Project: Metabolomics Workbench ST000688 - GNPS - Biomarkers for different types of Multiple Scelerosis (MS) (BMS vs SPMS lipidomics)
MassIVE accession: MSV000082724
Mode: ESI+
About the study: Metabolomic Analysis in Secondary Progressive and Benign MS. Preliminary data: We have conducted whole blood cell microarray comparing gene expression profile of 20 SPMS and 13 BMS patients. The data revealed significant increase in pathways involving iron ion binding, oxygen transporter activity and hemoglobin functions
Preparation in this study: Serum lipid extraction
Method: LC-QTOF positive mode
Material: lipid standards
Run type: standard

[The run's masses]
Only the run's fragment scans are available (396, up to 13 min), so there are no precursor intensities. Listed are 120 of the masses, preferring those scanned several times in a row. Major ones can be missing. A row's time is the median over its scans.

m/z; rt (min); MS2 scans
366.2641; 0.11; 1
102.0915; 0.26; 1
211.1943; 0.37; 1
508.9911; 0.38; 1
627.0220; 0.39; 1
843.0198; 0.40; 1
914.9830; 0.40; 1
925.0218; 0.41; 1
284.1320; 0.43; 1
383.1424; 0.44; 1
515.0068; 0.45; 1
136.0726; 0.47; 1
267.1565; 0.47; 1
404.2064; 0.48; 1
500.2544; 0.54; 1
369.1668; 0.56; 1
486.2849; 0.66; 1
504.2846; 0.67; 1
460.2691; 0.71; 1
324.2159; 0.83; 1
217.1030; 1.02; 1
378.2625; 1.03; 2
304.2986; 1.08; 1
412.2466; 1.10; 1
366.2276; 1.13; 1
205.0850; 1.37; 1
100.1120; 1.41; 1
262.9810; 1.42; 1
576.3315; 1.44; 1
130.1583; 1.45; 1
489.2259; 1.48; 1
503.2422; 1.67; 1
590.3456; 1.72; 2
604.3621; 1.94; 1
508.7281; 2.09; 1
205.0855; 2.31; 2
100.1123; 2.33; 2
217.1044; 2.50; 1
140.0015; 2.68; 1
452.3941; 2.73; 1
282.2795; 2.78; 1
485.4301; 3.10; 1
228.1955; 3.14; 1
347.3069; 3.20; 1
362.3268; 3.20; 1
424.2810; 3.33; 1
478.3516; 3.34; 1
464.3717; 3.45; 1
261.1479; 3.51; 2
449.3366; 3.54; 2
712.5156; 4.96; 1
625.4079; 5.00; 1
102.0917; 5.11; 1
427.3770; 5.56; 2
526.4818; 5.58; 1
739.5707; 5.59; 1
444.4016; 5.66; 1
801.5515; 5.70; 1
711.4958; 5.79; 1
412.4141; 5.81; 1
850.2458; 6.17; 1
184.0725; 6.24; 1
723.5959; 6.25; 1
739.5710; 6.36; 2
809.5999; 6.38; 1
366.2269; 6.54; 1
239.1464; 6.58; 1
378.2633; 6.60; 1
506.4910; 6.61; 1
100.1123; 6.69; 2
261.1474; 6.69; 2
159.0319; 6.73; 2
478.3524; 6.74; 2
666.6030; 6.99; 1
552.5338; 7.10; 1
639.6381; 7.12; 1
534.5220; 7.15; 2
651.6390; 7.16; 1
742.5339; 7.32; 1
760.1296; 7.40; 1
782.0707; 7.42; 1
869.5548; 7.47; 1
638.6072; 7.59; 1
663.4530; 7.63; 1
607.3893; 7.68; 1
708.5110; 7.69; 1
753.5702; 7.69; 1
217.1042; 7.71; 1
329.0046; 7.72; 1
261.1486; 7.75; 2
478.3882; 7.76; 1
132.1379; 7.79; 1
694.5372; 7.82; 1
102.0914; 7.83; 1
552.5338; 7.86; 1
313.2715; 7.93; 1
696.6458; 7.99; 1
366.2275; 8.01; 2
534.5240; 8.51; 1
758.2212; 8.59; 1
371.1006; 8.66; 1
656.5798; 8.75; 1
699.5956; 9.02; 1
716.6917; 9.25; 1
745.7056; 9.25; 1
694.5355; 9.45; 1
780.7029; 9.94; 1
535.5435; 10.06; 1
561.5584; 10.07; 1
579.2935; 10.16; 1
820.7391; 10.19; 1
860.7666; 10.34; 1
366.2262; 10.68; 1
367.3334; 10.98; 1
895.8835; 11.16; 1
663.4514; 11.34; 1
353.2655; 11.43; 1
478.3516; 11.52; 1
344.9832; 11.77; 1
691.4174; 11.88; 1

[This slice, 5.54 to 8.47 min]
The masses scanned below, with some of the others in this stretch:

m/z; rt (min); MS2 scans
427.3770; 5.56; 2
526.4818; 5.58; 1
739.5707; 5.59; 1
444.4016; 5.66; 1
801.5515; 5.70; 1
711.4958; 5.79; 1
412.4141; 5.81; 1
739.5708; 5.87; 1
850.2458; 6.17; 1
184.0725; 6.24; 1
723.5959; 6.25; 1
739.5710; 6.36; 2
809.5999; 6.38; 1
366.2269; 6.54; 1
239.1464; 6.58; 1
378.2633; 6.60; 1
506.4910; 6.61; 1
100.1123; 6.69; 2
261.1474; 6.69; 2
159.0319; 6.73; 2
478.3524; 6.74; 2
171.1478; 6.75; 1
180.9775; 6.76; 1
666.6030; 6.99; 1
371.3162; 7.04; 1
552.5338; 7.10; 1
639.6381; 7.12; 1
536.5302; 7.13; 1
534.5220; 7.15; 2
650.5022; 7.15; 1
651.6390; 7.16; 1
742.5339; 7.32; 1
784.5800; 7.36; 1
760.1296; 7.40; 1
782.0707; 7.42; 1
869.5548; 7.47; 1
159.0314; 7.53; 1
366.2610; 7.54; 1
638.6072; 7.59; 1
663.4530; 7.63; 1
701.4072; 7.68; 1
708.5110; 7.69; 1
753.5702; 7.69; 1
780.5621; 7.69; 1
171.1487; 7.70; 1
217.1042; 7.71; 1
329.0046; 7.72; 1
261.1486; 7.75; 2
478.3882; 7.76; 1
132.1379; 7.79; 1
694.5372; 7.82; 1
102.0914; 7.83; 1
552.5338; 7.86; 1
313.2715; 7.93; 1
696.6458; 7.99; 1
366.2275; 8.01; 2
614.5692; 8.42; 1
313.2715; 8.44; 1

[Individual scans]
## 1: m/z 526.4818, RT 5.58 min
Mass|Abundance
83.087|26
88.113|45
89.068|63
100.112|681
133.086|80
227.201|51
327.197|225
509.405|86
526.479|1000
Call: Low-mass fragments fit 100.112 C6H14N+, 88.113 C5H14N+. No confident formula. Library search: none.

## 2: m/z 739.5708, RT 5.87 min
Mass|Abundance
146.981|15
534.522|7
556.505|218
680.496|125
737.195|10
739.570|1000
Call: Likely formula C40H81N2O6P ([M+Na]+, ion C40H81N2NaO6P+). Likely class: Sphingolipids.
Peak assignments:
m/z 739.570 C40H81N2NaO6P+ (precursor)
m/z 680.496 C37H72NNaO6P+ loss of C3H9N

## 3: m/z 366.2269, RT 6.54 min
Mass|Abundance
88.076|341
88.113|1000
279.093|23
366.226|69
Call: Tentative formulas, best first: C20H32NO5+, score 0.69. Assuming C20H32NO5+: peaks explained: 88.113 C5H14N+, 88.076 C4H10NO+. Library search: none.

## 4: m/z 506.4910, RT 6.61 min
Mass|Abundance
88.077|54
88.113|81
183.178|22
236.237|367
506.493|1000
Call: Ion formula probably C33H64NO2+. Likely class: Sphingolipids.
Peak assignments:
m/z 506.493 C33H64NO2+ (precursor)
m/z 236.237 C16H30N+
m/z 88.113 C5H14N+
m/z 88.077 C4H10NO+

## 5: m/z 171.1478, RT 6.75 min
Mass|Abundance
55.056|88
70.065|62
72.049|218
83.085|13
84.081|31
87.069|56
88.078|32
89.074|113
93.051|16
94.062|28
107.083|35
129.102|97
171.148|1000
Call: Low-mass fragments fit 83.085 C6H11+, 70.065 C4H8N+. Often a marker: 70.065 (proline immonium); isomers are possible. No confident formula. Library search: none.

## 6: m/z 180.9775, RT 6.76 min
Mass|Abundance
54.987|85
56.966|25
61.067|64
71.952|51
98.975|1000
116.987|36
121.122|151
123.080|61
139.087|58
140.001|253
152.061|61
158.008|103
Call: Reads as inorganic or metal-containing ion.

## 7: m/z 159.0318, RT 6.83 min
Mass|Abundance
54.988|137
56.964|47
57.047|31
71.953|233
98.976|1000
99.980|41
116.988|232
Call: Reads as inorganic or metal-containing ion.

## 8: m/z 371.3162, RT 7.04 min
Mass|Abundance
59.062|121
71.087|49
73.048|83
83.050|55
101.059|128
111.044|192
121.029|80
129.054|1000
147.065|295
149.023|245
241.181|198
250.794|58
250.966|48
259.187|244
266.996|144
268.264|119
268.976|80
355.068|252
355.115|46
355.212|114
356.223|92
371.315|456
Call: [M+H]+ of C22H42O4; best candidate, uncertain: Di(2-ethylhexyl) adipate, CCCCC(CC)COC(=O)CCCCC(=O)OCC(CC)CCCC. Likely class: Fatty Acyls. This scan alone may not settle the call.
Ranked candidates for C22H42O4 [M+H]+:
Di(2-ethylhexyl) adipate, CCCCC(CC)COC(=O)CCCCC(=O)OCC(CC)CCCC (64%)
bis(2,2,4-trimethylpentyl) hexanedioate, CC(C)CC(C)(C)COC(=O)CCCCC(=O)OCC(C)(C)CC(C)C (4%)
Dioctyl adipate, CCCCCCCCOC(=O)CCCCC(=O)OCCCCCCCC (3%)
other (29%)
Peak assignments:
m/z 371.315 C22H43O4+ (precursor)
m/z 241.181 C14H25O3+
m/z 147.065 C6H11O4+
m/z 129.054 C6H9O3+
m/z 111.044 C6H7O2+
m/z 101.059 C5H9O2+
m/z 83.050 C5H7O+

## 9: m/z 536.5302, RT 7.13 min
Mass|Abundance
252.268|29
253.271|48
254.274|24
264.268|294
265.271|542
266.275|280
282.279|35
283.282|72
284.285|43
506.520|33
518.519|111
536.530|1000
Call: Ion formula probably C35H68NO2+. What was isolated is the M+2 isotope of that ion.

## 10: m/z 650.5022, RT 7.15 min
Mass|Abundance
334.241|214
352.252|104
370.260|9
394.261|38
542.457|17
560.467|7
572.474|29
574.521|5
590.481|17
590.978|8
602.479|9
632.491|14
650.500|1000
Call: Tentative formulas, best first: C35H74NO5P2+, score 0.15. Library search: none.

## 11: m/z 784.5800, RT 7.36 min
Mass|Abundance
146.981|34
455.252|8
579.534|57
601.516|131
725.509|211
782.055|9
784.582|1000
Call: Ion formula probably C42H84NNaO8P+.
Peak assignments:
m/z 784.582 C42H84NNaO8P+ (precursor)
m/z 725.509 C39H75NaO8P+ loss of C3H9N
m/z 146.981 C2H5NaO4P+

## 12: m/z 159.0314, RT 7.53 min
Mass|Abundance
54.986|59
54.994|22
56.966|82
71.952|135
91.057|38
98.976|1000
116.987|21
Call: Reads as inorganic or metal-containing ion.

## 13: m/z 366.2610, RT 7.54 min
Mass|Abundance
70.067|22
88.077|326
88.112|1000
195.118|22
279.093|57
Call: Ion formula probably C21H36NO4+.
Peak assignments:
m/z 88.112 C5H14N+
m/z 88.077 C4H10NO+

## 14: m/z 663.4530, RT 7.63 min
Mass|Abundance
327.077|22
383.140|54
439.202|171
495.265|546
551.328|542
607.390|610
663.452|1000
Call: Level 2: Tris(2,4-di-tert-butylphenyl)phosphate | C42H63O4P | [M+H]+ | CC(C)(C)c1ccc(OP(=O)(Oc2ccc(C(C)(C)C)cc2C(C)(C)C)Oc2ccc(C(C)(C)C)cc2C(C)(C)C)c(C(C)(C)C)c1. Belongs to Organic acids and derivatives > Organic phosphoric acids and derivatives.
Peak assignments:
m/z 663.452 C42H64O4P+ (precursor)
m/z 607.390 C38H56O4P+ loss of C4H8
m/z 551.328 C34H48O4P+
m/z 495.265 C30H40O4P+
m/z 439.202 C26H32O4P+
m/z 383.140 C22H24O4P+

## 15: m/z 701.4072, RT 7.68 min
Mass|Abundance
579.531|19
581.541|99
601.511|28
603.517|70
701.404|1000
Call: Comes out with scan 14, and together they fit one molecule, C42H63O4P, as [M+H]+ there and [M+K]+ here. The ion is then C42H63KO4P+.

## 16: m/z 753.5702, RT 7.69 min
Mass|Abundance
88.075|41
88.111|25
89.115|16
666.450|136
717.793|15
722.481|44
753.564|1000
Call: Low-mass fragments fit 88.111 C5H14N+, 88.075 C4H10NO+. No confident formula. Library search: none.

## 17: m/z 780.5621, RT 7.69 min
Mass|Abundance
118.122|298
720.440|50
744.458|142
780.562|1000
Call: Ion formula probably C43H84KNO6P+. This ion alone may not settle the call.
Peak assignments:
m/z 780.562 C43H84KNO6P+ (precursor)
m/z 118.122 C6H16NO+

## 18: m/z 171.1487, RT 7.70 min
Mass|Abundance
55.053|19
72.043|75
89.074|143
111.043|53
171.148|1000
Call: Likely formula C9H18N2O ([M+H]+, ion C9H19N2O+).

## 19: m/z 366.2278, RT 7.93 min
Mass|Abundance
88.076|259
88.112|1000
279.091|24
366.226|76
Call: Low-mass fragments fit 88.112 C5H14N+, 88.076 C4H10NO+. Tentative formulas, best first: C20H32NO5+, score 0.22. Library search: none.

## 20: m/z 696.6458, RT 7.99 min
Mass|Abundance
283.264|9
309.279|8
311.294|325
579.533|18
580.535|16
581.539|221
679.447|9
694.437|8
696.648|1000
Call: Tentatively 2-hydroxyethyl-methyl-bis(2-octadecanoyloxyethyl)azanium, CCCCCCCCCCCCCCCCCC(=O)OCC[N+](C)(CCO)CCOC(=O)CCCCCCCCCCCCCCCCC or a related isomer (C43H86NO5, [M]+).
Ranked candidates:
2-hydroxyethyl-methyl-bis(2-octadecanoyloxyethyl)azanium, CCCCCCCCCCCCCCCCCC(=O)OCC[N+](C)(CCO)CCOC(=O)CCCCCCCCCCCCCCCCC as [M]+ (41%)
CCCCCCCCCCCCCCCCCC(=O)OCCN(CCCO)CCOC(=O)CCCCCCCCCCCCCCCCC as [M+H]+ (7%)
other (52%)
Peak assignments:
m/z 696.648 C43H86NO5+ (precursor)
m/z 579.533 C37H71O4+
m/z 311.294 C20H39O2+

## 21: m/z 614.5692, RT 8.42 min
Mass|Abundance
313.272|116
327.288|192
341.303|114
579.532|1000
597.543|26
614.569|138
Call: Ion formula probably C37H76NO5+.
Peak assignments:
m/z 614.569 C37H76NO5+ (precursor)
m/z 579.532 C37H71O4+ loss of H2O + NH3
m/z 341.303 C21H41O3+
m/z 327.288 C20H39O3+
m/z 313.272 C19H37O3+

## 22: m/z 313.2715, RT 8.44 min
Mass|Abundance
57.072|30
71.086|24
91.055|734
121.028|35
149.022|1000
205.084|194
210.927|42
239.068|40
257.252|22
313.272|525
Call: Ion formula probably C19H37O3+. This scan alone may not settle the call.

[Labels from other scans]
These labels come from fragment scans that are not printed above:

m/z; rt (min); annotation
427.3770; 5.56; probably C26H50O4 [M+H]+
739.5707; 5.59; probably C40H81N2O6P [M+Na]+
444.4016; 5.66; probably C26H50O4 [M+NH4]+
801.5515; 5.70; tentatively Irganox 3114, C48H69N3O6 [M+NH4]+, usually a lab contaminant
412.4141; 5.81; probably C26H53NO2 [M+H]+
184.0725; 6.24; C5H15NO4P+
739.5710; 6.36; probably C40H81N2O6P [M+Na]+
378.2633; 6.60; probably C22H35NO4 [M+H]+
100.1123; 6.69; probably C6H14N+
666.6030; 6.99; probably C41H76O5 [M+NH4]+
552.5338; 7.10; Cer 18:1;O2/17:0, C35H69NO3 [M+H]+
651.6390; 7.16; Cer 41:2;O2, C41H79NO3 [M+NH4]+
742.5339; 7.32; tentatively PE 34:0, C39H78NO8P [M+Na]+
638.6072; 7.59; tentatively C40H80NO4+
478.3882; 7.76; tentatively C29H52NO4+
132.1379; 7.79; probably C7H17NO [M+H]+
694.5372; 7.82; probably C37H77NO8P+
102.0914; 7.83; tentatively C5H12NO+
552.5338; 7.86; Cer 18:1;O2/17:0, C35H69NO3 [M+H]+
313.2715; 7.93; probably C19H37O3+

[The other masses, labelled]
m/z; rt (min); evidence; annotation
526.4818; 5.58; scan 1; unassigned
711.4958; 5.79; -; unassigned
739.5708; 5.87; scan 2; probably C40H81N2O6P [M+Na]+
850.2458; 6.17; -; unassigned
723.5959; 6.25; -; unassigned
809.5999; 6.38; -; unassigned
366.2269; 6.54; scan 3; unassigned
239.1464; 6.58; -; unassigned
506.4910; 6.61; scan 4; tentatively C33H64NO2+
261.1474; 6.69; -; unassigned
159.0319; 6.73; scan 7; probably an inorganic or metal-containing ion
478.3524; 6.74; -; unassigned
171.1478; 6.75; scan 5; unassigned
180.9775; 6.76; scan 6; probably an inorganic or metal-containing ion
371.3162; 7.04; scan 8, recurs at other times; tentatively Di(2-ethylhexyl) adipate, C22H42O4 [M+H]+, usually a lab contaminant (perhaps background, or a peak's tail)
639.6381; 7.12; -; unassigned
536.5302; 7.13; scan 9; perhaps an isotope peak of C35H68NO2+
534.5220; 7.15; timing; probably [M+H-H2O]+ of the molecule that gives 552.5338 (Cer 18:1;O2/17:0)
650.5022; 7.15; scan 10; unassigned
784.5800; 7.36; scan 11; tentatively C42H84NNaO8P+
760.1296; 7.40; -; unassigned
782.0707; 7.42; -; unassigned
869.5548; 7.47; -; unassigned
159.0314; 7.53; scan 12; probably an inorganic or metal-containing ion
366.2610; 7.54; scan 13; tentatively C21H36NO4+
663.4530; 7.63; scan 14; putatively Tris(2,4-di-tert-butylphenyl)phosphate, C42H63O4P [M+H]+, usually a lab contaminant
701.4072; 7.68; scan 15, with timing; probably [M+K]+ of the molecule that gives 663.4530 (putatively Tris(2,4-di-tert-butylphenyl)phosphate), usually a lab contaminant
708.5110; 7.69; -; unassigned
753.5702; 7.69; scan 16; unassigned
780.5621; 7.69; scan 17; tentatively C43H84KNO6P+
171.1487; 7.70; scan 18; probably C9H18N2O [M+H]+
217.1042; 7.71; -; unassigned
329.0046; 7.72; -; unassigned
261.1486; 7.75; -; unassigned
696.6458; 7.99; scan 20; tentatively 2-hydroxyethyl-methyl-bis(2-octadecanoyloxyethyl)azanium or an isomer, C43H86NO5 [M]+, usually a lab contaminant
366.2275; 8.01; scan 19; unassigned
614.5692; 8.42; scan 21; tentatively C37H76NO5+
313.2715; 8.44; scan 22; tentatively C19H37O3+

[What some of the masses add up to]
- At 7.10 min, 2 masses probably come from one molecule, Cer 18:1;O2/17:0 (C35H69NO3): 552.5338 [M+H]+ and 534.5220 [M+H-H2O]+.
- At 7.63 min, 2 masses probably come from one molecule, putatively Tris(2,4-di-tert-butylphenyl)phosphate (C42H63O4P), usually a lab contaminant: 663.4530 [M+H]+ and 701.4072 [M+K]+.